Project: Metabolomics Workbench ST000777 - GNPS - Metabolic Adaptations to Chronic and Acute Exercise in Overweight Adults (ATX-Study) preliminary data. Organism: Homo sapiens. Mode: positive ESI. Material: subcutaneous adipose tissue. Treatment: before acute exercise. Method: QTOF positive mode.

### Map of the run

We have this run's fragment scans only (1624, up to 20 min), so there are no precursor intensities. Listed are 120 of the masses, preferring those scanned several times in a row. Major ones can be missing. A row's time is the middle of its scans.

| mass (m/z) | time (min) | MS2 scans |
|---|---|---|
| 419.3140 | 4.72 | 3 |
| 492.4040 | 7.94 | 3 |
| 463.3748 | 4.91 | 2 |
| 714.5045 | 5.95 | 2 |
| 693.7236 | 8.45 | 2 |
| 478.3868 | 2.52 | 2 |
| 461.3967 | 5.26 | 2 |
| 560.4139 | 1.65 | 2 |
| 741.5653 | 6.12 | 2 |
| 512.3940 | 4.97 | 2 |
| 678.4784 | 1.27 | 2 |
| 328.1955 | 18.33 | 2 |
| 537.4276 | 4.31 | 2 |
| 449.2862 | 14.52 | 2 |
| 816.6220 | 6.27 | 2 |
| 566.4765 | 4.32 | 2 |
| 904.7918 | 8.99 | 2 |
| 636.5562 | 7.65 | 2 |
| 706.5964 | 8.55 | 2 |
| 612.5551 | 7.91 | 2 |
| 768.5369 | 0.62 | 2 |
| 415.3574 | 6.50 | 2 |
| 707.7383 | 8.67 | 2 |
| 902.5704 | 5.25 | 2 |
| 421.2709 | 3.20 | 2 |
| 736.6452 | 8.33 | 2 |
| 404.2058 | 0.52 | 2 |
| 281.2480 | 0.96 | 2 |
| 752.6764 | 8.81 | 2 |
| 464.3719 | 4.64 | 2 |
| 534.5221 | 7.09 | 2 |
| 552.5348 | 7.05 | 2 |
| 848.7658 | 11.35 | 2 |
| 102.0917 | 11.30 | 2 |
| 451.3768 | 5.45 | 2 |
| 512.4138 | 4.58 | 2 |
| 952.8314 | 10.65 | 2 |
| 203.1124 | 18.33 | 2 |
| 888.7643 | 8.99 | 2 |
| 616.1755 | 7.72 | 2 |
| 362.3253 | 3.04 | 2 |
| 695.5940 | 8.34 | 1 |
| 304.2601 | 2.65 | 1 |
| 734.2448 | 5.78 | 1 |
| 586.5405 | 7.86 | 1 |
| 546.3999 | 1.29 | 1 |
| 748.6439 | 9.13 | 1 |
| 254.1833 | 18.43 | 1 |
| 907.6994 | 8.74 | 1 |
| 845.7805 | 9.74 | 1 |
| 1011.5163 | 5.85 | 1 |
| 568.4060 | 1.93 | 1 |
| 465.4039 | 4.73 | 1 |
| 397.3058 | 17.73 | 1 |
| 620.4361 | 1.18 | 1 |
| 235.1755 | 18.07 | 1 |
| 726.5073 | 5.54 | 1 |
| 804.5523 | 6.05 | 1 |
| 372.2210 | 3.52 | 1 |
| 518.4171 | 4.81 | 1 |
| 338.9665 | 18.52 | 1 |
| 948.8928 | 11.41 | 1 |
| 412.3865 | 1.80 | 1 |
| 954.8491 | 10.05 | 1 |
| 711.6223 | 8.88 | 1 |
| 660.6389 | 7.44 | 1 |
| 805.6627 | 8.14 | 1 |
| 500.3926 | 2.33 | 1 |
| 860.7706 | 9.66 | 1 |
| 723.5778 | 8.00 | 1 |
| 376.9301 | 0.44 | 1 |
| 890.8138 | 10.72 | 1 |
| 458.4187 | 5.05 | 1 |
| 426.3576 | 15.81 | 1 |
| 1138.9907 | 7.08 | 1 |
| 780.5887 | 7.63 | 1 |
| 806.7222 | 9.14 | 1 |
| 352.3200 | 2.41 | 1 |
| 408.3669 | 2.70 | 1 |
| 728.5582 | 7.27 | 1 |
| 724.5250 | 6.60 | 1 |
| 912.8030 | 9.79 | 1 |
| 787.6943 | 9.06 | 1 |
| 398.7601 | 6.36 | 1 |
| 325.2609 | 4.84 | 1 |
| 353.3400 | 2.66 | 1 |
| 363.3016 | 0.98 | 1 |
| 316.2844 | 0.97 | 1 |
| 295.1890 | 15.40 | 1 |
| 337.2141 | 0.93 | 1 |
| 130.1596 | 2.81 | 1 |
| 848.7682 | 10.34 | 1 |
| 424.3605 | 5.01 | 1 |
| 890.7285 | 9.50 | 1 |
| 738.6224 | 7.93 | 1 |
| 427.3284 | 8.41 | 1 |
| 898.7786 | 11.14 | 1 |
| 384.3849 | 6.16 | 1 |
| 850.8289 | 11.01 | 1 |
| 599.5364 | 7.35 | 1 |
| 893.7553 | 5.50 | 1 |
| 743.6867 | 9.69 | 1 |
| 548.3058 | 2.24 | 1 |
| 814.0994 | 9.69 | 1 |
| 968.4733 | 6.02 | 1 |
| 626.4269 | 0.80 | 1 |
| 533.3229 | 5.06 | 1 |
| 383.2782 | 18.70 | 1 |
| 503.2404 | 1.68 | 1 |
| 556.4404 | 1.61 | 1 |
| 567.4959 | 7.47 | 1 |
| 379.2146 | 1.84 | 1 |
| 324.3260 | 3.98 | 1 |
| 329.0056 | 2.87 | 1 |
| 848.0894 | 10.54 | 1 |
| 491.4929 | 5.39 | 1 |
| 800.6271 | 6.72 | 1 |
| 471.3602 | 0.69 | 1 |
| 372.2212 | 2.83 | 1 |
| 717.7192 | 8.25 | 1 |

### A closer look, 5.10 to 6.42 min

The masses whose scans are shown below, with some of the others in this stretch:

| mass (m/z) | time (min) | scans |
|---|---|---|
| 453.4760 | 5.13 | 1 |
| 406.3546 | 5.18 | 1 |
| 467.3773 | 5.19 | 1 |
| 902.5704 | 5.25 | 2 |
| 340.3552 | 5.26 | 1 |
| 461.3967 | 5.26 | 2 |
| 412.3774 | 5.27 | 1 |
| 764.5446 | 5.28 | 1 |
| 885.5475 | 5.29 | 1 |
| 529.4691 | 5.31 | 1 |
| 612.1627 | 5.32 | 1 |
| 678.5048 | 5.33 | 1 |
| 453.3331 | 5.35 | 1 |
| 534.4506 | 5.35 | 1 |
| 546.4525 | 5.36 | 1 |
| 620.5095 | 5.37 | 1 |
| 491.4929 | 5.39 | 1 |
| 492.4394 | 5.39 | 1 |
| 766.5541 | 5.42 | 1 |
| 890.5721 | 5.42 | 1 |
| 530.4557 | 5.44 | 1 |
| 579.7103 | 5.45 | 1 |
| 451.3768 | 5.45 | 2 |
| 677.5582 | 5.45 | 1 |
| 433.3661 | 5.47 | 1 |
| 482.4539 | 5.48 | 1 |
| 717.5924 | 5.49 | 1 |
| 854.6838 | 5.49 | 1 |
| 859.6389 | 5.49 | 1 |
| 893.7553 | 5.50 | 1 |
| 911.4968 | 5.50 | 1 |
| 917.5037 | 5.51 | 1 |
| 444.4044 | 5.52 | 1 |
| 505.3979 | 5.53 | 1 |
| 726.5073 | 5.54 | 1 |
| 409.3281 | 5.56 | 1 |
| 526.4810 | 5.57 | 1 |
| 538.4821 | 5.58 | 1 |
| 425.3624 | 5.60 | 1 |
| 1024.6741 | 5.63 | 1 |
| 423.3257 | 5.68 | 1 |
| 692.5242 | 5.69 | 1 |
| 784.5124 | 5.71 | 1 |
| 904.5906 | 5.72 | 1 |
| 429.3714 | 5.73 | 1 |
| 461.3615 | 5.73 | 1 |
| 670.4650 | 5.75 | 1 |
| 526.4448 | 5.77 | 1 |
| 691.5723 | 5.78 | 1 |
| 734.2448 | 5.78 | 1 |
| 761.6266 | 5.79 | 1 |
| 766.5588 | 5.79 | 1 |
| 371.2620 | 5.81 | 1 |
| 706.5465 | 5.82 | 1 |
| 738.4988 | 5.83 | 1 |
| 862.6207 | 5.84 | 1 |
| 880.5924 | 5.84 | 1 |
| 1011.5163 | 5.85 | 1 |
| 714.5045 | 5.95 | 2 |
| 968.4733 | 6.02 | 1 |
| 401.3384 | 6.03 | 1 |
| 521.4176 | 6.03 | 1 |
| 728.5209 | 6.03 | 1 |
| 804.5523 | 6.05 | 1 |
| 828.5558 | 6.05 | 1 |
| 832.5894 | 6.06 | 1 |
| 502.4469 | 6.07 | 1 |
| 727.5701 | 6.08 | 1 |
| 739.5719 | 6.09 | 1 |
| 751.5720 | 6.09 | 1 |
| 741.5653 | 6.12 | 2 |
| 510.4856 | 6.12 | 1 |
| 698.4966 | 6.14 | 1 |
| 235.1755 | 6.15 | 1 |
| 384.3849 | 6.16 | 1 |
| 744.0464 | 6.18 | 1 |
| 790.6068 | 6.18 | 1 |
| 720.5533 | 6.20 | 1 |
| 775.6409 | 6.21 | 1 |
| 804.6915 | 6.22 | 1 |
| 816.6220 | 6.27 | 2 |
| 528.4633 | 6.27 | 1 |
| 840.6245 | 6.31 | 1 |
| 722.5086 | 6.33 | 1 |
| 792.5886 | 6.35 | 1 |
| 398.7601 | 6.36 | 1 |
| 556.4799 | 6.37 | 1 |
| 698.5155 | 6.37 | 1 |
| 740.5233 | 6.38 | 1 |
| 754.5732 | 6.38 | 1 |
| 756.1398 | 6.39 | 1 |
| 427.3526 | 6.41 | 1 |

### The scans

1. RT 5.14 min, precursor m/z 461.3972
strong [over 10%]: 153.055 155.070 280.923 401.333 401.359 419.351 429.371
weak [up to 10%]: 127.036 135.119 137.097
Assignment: Neutral losses: CH4O to 429.371, C3H6 to 419.351. Candidate ion formulas, none certain: C30H53O3+, score 0.80. Top candidate: [M+H]+ of C30H52O3. Under C30H53O3+: peaks explained: 429.371 C29H49O2+, 419.351 C27H47O3+, 155.070 C8H11O3+, 153.055 C8H9O3+.

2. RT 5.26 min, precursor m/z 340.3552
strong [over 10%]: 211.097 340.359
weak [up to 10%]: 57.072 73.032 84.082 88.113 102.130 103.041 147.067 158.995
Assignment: Low-mass fragments fit 88.113 C5H14N+, 84.082 C5H10N+.

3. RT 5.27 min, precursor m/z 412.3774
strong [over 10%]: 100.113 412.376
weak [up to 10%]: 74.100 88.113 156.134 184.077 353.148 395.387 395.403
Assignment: Candidate ion formulas, none certain: C25H50NO3+, score 0.53. Top candidate: [M+H]+ of C25H49NO3. Under C25H50NO3+: peaks explained: 100.113 C6H14N+, 88.113 C5H14N+.

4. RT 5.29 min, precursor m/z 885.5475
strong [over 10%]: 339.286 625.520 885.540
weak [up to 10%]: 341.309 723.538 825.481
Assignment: Likely formula C47H81O13P ([M+H]+, ion C47H82O13P+). Confidence 0.96. Likely class: Glycerophospholipids.

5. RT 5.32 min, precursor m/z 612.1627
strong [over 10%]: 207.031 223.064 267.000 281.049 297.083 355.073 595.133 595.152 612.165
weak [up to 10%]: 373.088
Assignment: Candidate ion formulas, none certain: C25H30N3O15+, score 0.20.

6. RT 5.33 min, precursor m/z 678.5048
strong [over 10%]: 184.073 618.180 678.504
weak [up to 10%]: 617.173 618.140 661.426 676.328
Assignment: Lipid: PC 28:0 (C36H72NO8P, [M+H]+).
Peak assignments:
- 184.073 = C5H15NO4P+
- 678.504 = C36H73NO8P+ precursor

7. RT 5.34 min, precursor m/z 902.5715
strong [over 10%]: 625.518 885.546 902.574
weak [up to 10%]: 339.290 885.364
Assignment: Comes out with scan 4, and the two masses fit one molecule, C47H81O13P, as [M+H]+ there and [M+NH4]+ here. That would make the ion C47H85NO13P+.
Peak assignments:
- 339.290 = C21H39O3+
- 885.546 = C47H82O13P+
- 902.574 = C47H85NO13P+ precursor

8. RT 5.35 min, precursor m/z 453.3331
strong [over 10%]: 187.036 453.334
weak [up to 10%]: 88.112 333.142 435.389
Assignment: Tentative composition C28H46NaO3+. Another ion of the same compound would help confirm this. Confidence 0.70.
Peak assignments:
- 187.036 = C9H8NaO3+
- 453.334 = C28H46NaO3+ precursor

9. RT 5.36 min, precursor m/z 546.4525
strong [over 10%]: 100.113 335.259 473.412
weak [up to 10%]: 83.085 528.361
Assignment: Low-mass fragments fit 100.113 C6H14N+, 83.085 C6H11+.

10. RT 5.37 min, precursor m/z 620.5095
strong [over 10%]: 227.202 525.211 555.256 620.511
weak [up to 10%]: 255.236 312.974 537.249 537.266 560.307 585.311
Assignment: Tentatively CCCCCCCCCCCC(=O)OCCOCCOCCOCCOCCOC(=O)CCCCCCCCCCC or a related isomer (C34H66O8, [M+NH4]+).

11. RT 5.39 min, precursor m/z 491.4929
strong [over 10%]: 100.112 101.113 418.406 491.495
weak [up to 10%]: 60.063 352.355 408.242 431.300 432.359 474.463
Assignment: Likely formula C32H62N2O ([M+H]+, ion C32H63N2O+). Confidence 0.79.
Structure candidates for C32H62N2O [M+H]+, most likely first:
- 0.13 CCCCCCCCC=CCCCCCCCCCCCCC(=O)NC1CC(C)(C)NC(C)(C)C1 (in silico)
- 0.87 not listed
Peak assignments:
- 100.112 = C6H14N+
- 352.355 = C23H46NO+
- 418.406 = C28H52NO+
- 491.495 = C32H63N2O+ precursor

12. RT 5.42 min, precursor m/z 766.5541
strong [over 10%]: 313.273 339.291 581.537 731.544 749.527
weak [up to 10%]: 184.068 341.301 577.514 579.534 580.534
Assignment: Likely formula C40H77O10P ([M+NH4]+, ion C40H81NO10P+). Confidence 0.88. Likely class: Glycerophospholipids.
Peak assignments:
- 313.273 = C19H37O3+
- 339.291 = C21H39O3+
- 579.534 = C37H71O4+
- 580.534 = C36H70NO4+

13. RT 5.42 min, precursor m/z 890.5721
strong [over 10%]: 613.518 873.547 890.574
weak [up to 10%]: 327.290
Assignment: Likely formula C46H81O13P ([M+NH4]+, ion C46H85NO13P+). Confidence 0.99. Likely class: Glycerophospholipids.
Peak assignments:
- 327.290 = C20H39O3+
- 613.518 = C40H69O4+
- 873.547 = C46H82O13P+
- 890.574 = C46H85NO13P+ precursor

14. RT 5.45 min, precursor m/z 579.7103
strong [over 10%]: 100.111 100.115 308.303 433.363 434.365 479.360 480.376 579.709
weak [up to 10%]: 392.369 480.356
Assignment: Low-mass fragments fit 100.111 C6H14N+.

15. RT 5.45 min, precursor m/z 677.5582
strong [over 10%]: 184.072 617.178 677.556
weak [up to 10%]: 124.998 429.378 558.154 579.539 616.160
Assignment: SM 32:0;O2, C37H77N2O6P, [M+H]+; sphingomyelin by its class-specific fragments.

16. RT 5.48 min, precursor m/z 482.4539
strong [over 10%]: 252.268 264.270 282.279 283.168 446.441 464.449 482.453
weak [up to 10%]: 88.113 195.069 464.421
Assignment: Cer 18:1;O2/12:0, C30H59NO3, [M+H]+; ceramide by its class-specific fragments. Double-bond positions are not determined.
Peak assignments:
- 88.113 = C5H14N+
- 252.268 = C17H34N+
- 264.270 = C18H34N+
- 282.279 = C18H36NO+
- 464.449 = C30H58NO2+
- 482.453 = C30H60NO3+ precursor

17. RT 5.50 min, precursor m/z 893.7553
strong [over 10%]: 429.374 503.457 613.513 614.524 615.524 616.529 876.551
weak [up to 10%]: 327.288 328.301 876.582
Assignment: Tentative composition C58H101O6+.

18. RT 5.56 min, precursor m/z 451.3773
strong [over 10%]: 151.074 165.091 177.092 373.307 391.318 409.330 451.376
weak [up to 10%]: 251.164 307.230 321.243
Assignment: Neutral losses: C3H6 to 409.330. Candidate ion formulas, none certain: C28H51O4+, score 0.74. Under C28H51O4+: assigned ions: 409.330 C25H45O4+, 391.318 C25H43O3+, 321.243 C20H33O3+, 307.230 C19H31O3+, 251.164 C15H23O3+, 177.092 C11H13O2+, 165.091 C10H13O2+, 151.074 C9H11O2+.

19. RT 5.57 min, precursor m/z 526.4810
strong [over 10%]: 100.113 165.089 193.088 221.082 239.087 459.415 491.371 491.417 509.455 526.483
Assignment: Neutral losses: NH3 to 509.455. Low-mass fragments fit 100.113 C6H14N+.

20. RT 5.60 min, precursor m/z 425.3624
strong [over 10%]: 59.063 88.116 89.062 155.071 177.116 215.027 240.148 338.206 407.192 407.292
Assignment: Tentative composition C26H49O4+.

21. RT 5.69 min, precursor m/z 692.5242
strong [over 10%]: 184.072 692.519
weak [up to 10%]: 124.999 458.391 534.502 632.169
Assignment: Lipid: PC 29:0 (C37H74NO8P, [M+H]+).
Peak assignments:
- 124.999 = C2H6O4P+
- 184.072 = C5H15NO4P+
- 692.519 = C37H75NO8P+ precursor

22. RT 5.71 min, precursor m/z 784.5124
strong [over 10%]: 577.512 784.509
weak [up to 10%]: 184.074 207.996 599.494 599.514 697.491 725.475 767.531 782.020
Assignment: Likely formula C40H76NO10P ([M+Na]+, ion C40H76NNaO10P+). Confidence 0.86. Likely class: Glycerophospholipids.

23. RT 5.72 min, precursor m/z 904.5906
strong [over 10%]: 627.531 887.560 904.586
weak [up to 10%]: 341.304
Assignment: Likely formula C47H83O13P ([M+NH4]+, ion C47H87NO13P+). Confidence 0.99. Likely class: Glycerophospholipids.
Peak assignments:
- 341.304 = C21H41O3+
- 887.560 = C47H84O13P+
- 904.586 = C47H87NO13P+ precursor

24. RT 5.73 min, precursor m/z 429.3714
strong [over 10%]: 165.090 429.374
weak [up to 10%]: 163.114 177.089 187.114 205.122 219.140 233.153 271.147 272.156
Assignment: The ion is C29H49O2+. This scan alone may not settle the call.

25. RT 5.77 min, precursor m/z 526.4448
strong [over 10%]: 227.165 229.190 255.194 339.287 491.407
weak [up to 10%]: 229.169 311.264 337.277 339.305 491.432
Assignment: [M+NH4]+ of DG 28:2, C31H56O5 (rule-based lipid annotation).
Peak assignments:
- 227.165 = C13H23O3+
- 255.194 = C15H27O3+
- 337.277 = C21H37O3+
- 339.287 = C21H39O3+
- 491.407 = C31H55O4+

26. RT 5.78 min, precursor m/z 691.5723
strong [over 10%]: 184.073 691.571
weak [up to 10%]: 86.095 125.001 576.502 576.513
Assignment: Lipid: SM 33:0;O2 (C38H79N2O6P, [M+H]+). Only the total of carbons and double bonds is known.
Peak assignments:
- 184.073 = C5H15NO4P+
- 576.513 = C33H71NO4P+
- 691.571 = C38H80N2O6P+ precursor

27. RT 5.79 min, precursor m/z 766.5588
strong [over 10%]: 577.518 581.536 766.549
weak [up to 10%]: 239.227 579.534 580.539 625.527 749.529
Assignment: phosphatidylglycerol (or its isomer BMP); PG 34:1; C40H77O10P; [M+NH4]+.
Peak assignments:
- 577.518 = C37H69O4+
- 749.529 = C40H78O10P+

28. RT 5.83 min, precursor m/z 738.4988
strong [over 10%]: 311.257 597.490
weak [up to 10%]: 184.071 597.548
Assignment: The ion is C41H73NO8P+. Confidence 0.99. Likely class: Glycerophospholipids.
Peak assignments:
- 311.257 = C19H35O3+
- 597.490 = C39H65O4+

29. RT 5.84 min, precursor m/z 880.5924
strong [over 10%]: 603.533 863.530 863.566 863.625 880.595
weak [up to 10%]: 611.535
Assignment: PI 36:2, C45H83O13P, [M+NH4]+; phosphatidylinositol by its class-specific fragments.
Peak assignments:
- 603.533 = C39H71O4+
- 863.566 = C45H84O13P+
- 880.595 = C45H87NO13P+ precursor

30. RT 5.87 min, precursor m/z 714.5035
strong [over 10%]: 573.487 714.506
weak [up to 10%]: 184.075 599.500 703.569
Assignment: Tentative composition C39H73NO8P+. Confidence 0.80.
Peak assignments:
- 573.487 = C37H65O4+
- 714.506 = C39H73NO8P+ precursor

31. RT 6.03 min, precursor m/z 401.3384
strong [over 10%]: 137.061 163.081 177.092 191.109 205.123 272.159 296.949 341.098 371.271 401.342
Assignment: No annotation.

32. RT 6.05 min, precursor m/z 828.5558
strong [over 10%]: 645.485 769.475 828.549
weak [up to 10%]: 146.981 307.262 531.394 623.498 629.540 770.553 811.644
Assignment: Likely formula C46H80NO8P ([M+Na]+, ion C46H80NNaO8P+). Confidence 0.91. Likely class: Glycerophospholipids.
Peak assignments:
- 146.981 = C2H5NaO4P+
- 769.475 = C43H71NaO8P+
- 828.549 = C46H80NNaO8P+ precursor

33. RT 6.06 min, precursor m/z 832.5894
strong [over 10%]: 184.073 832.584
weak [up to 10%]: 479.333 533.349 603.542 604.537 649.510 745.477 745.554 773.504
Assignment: A weak lead: PC 40:7, C48H82NO8P, [M+H]+. This scan alone may not settle the call. Confidence 0.62.
Peak assignments:
- 184.073 = C5H15NO4P+
- 745.477 = C43H70O8P+
- 745.554 = C45H78O6P+
- 832.584 = C48H83NO8P+ precursor

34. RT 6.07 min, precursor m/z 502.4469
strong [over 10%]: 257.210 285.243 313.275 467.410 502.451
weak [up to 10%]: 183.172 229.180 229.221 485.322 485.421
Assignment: [M+NH4]+ of DG 12:0_14:0, C29H56O5 (rule-based lipid annotation).
Peak assignments:
- 229.180 = C13H25O3+
- 257.210 = C15H29O3+
- 285.243 = C17H33O3+
- 313.275 = C19H37O3+
- 467.410 = C29H55O4+
- 485.421 = C29H57O5+
- 502.451 = C29H60NO5+ precursor

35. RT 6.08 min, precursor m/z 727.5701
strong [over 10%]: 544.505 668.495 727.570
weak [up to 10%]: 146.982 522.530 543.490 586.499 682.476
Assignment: Likely formula C39H81N2O6P ([M+Na]+, ion C39H81N2NaO6P+). Confidence 0.93. Likely class: Sphingolipids.
Peak assignments:
- 668.495 = C36H72NNaO6P+
- 727.570 = C39H81N2NaO6P+ precursor

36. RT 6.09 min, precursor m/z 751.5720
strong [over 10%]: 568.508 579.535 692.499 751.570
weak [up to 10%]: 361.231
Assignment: Tentative composition C41H81N2NaO6P+.

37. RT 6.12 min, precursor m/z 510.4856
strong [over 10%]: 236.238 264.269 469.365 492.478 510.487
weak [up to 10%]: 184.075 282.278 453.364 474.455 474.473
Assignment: Level 3: Cer 32:1;O2 | C32H63NO3 | [M+H]+.
Peak assignments:
- 236.238 = C16H30N+
- 264.269 = C18H34N+
- 282.278 = C18H36NO+
- 492.478 = C32H62NO2+
- 510.487 = C32H64NO3+ precursor

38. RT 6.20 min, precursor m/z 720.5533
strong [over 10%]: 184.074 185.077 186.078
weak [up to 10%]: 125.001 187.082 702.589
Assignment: Lipid: PC 31:0 (C39H78NO8P, [M+H]+).
Peak assignments:
- 184.074 = C5H15NO4P+

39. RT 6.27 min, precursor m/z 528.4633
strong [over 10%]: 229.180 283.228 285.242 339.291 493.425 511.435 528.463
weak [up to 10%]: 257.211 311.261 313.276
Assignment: Level 3: DG 28:1 | C31H58O5 | [M+NH4]+.
Peak assignments:
- 229.180 = C13H25O3+
- 257.211 = C15H29O3+
- 283.228 = C17H31O3+
- 285.242 = C17H33O3+
- 311.261 = C19H35O3+
- 313.276 = C19H37O3+
- 339.291 = C21H39O3+
- 493.425 = C31H57O4+
- 511.435 = C31H59O5+
- 528.463 = C31H62NO5+ precursor

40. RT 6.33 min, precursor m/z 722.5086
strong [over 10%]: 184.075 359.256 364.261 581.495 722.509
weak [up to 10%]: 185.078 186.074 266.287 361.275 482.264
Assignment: The ion is C41H73NO7P+. Confidence 1.00. Likely class: Glycerophospholipids.
Peak assignments:
- 266.287 = C18H36N+
- 359.256 = C23H35O3+
- 361.275 = C23H37O3+
- 482.264 = C25H41NO6P+
- 581.495 = C39H65O3+
- 722.509 = C41H73NO7P+ precursor

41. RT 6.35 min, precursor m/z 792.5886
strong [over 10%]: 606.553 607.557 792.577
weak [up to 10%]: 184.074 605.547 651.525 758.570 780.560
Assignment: Tentative composition C46H83NO7P+. Confidence 0.73. Likely class: Glycerophospholipids. This scan alone may not settle the call.
Peak assignments:
- 184.074 = C5H15NO4P+

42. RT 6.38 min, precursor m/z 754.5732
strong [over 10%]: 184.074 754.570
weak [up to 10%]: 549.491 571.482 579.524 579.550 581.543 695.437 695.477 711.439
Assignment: Tentative composition C43H81NO7P+. Confidence 0.73.
Peak assignments:
- 549.491 = C35H65O4+
- 579.550 = C41H71O+
- 754.570 = C43H81NO7P+ precursor

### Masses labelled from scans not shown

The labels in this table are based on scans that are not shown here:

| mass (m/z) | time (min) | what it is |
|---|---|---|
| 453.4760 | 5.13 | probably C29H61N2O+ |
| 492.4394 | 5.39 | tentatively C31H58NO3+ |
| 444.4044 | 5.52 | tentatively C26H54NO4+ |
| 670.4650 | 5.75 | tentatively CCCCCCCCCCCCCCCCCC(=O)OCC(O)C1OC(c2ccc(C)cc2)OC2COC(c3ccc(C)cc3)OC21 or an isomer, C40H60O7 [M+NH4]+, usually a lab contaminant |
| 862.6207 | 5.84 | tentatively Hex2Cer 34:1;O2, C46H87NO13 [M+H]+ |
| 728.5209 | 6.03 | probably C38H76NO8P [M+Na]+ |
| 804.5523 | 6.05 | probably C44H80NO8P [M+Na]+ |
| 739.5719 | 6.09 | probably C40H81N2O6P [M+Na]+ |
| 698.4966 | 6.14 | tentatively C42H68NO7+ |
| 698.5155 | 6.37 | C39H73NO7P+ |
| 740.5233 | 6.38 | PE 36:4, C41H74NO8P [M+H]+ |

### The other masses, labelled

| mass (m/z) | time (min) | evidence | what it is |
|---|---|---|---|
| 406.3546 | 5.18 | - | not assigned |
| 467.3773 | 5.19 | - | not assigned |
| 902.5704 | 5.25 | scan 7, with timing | probably [M+NH4]+ of the molecule that gives 885.5475 (C47H81O13P) |
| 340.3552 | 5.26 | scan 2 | not assigned |
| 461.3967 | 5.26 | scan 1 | not assigned |
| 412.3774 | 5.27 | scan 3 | not assigned |
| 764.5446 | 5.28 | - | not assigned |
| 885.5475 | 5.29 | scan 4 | probably C47H81O13P [M+H]+ |
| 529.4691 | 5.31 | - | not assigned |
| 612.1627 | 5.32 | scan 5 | not assigned |
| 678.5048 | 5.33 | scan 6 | PC 28:0, C36H72NO8P [M+H]+ |
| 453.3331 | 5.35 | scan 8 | tentatively C28H46NaO3+ |
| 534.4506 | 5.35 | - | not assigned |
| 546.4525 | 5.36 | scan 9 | not assigned |
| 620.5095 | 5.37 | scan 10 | tentatively CCCCCCCCCCCC(=O)OCCOCCOCCOCCOCCOC(=O)CCCCCCCCCCC or an isomer, C34H66O8 [M+NH4]+, usually a lab contaminant |
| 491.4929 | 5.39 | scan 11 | probably C32H62N2O [M+H]+ |
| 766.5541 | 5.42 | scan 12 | probably C40H77O10P [M+NH4]+ |
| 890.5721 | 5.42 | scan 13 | probably C46H81O13P [M+NH4]+ |
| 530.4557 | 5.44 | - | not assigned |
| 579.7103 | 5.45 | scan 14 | not assigned |
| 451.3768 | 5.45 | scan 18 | not assigned |
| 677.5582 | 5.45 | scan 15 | SM 32:0;O2, C37H77N2O6P [M+H]+ |
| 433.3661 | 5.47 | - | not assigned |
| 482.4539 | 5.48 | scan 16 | Cer 18:1;O2/12:0, C30H59NO3 [M+H]+ |
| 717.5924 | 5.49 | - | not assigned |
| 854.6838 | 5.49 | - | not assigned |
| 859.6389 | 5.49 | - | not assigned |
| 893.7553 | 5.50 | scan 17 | tentatively C58H101O6+ |
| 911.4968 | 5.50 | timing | probably [M+K]+ of the molecule that gives 890.5721 (C46H81O13P) |
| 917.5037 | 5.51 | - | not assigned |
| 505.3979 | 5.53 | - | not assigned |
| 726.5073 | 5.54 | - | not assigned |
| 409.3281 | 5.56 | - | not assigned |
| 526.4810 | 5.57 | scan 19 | not assigned |
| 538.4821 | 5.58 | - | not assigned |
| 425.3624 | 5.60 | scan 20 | tentatively C26H49O4+ |
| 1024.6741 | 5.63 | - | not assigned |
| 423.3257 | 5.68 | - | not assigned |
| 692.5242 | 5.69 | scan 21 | PC 29:0, C37H74NO8P [M+H]+ |
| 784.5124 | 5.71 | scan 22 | probably C40H76NO10P [M+Na]+ |
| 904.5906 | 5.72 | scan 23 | probably C47H83O13P [M+NH4]+ |
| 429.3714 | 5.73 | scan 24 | probably C29H49O2+ |
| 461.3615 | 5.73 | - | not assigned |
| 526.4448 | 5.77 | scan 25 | DG 28:2, C31H56O5 [M+NH4]+ |
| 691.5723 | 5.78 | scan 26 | SM 33:0;O2, C38H79N2O6P [M+H]+ |
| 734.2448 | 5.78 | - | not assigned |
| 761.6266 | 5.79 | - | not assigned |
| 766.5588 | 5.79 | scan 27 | PG 34:1 or its isomer BMP, C40H77O10P [M+NH4]+ |
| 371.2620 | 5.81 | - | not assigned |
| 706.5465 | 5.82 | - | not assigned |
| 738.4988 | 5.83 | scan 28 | C41H73NO8P+ |
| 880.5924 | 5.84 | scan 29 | PI 36:2, C45H83O13P [M+NH4]+ |
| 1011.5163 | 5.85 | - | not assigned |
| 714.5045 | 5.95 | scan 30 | tentatively C39H73NO8P+ |
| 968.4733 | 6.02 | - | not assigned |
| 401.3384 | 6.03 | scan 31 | not assigned |
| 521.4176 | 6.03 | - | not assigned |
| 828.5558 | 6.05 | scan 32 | probably C46H80NO8P [M+Na]+ |
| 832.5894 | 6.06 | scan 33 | tentatively PC 40:7, C48H82NO8P [M+H]+ |
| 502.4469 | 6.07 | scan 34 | DG 12:0_14:0, C29H56O5 [M+NH4]+ |
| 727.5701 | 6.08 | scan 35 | probably C39H81N2O6P [M+Na]+ |
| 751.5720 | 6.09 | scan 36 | tentatively C41H81N2NaO6P+ |
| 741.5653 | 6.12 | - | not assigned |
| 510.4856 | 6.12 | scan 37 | Cer 32:1;O2, C32H63NO3 [M+H]+ |
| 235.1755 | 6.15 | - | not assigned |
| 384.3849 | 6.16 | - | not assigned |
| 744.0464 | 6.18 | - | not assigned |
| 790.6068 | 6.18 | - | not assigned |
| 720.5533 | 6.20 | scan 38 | PC 31:0, C39H78NO8P [M+H]+ |
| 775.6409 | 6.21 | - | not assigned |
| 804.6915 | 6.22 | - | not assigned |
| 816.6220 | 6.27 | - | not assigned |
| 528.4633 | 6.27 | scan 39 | DG 28:1, C31H58O5 [M+NH4]+ |
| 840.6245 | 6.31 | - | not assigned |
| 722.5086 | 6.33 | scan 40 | C41H73NO7P+ |
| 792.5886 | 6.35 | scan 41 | tentatively C46H83NO7P+ |
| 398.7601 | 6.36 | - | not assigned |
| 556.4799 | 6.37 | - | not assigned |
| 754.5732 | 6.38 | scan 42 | tentatively C43H81NO7P+ |
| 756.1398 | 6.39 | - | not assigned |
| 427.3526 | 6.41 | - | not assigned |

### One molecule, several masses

- At 5.29 min, 2 masses probably come from one molecule, C47H81O13P: 885.5475 [M+H]+ and 902.5704 [M+NH4]+.
- At 5.42 min, 2 masses probably come from one molecule, C46H81O13P: 890.5721 [M+NH4]+ and 911.4968 [M+K]+.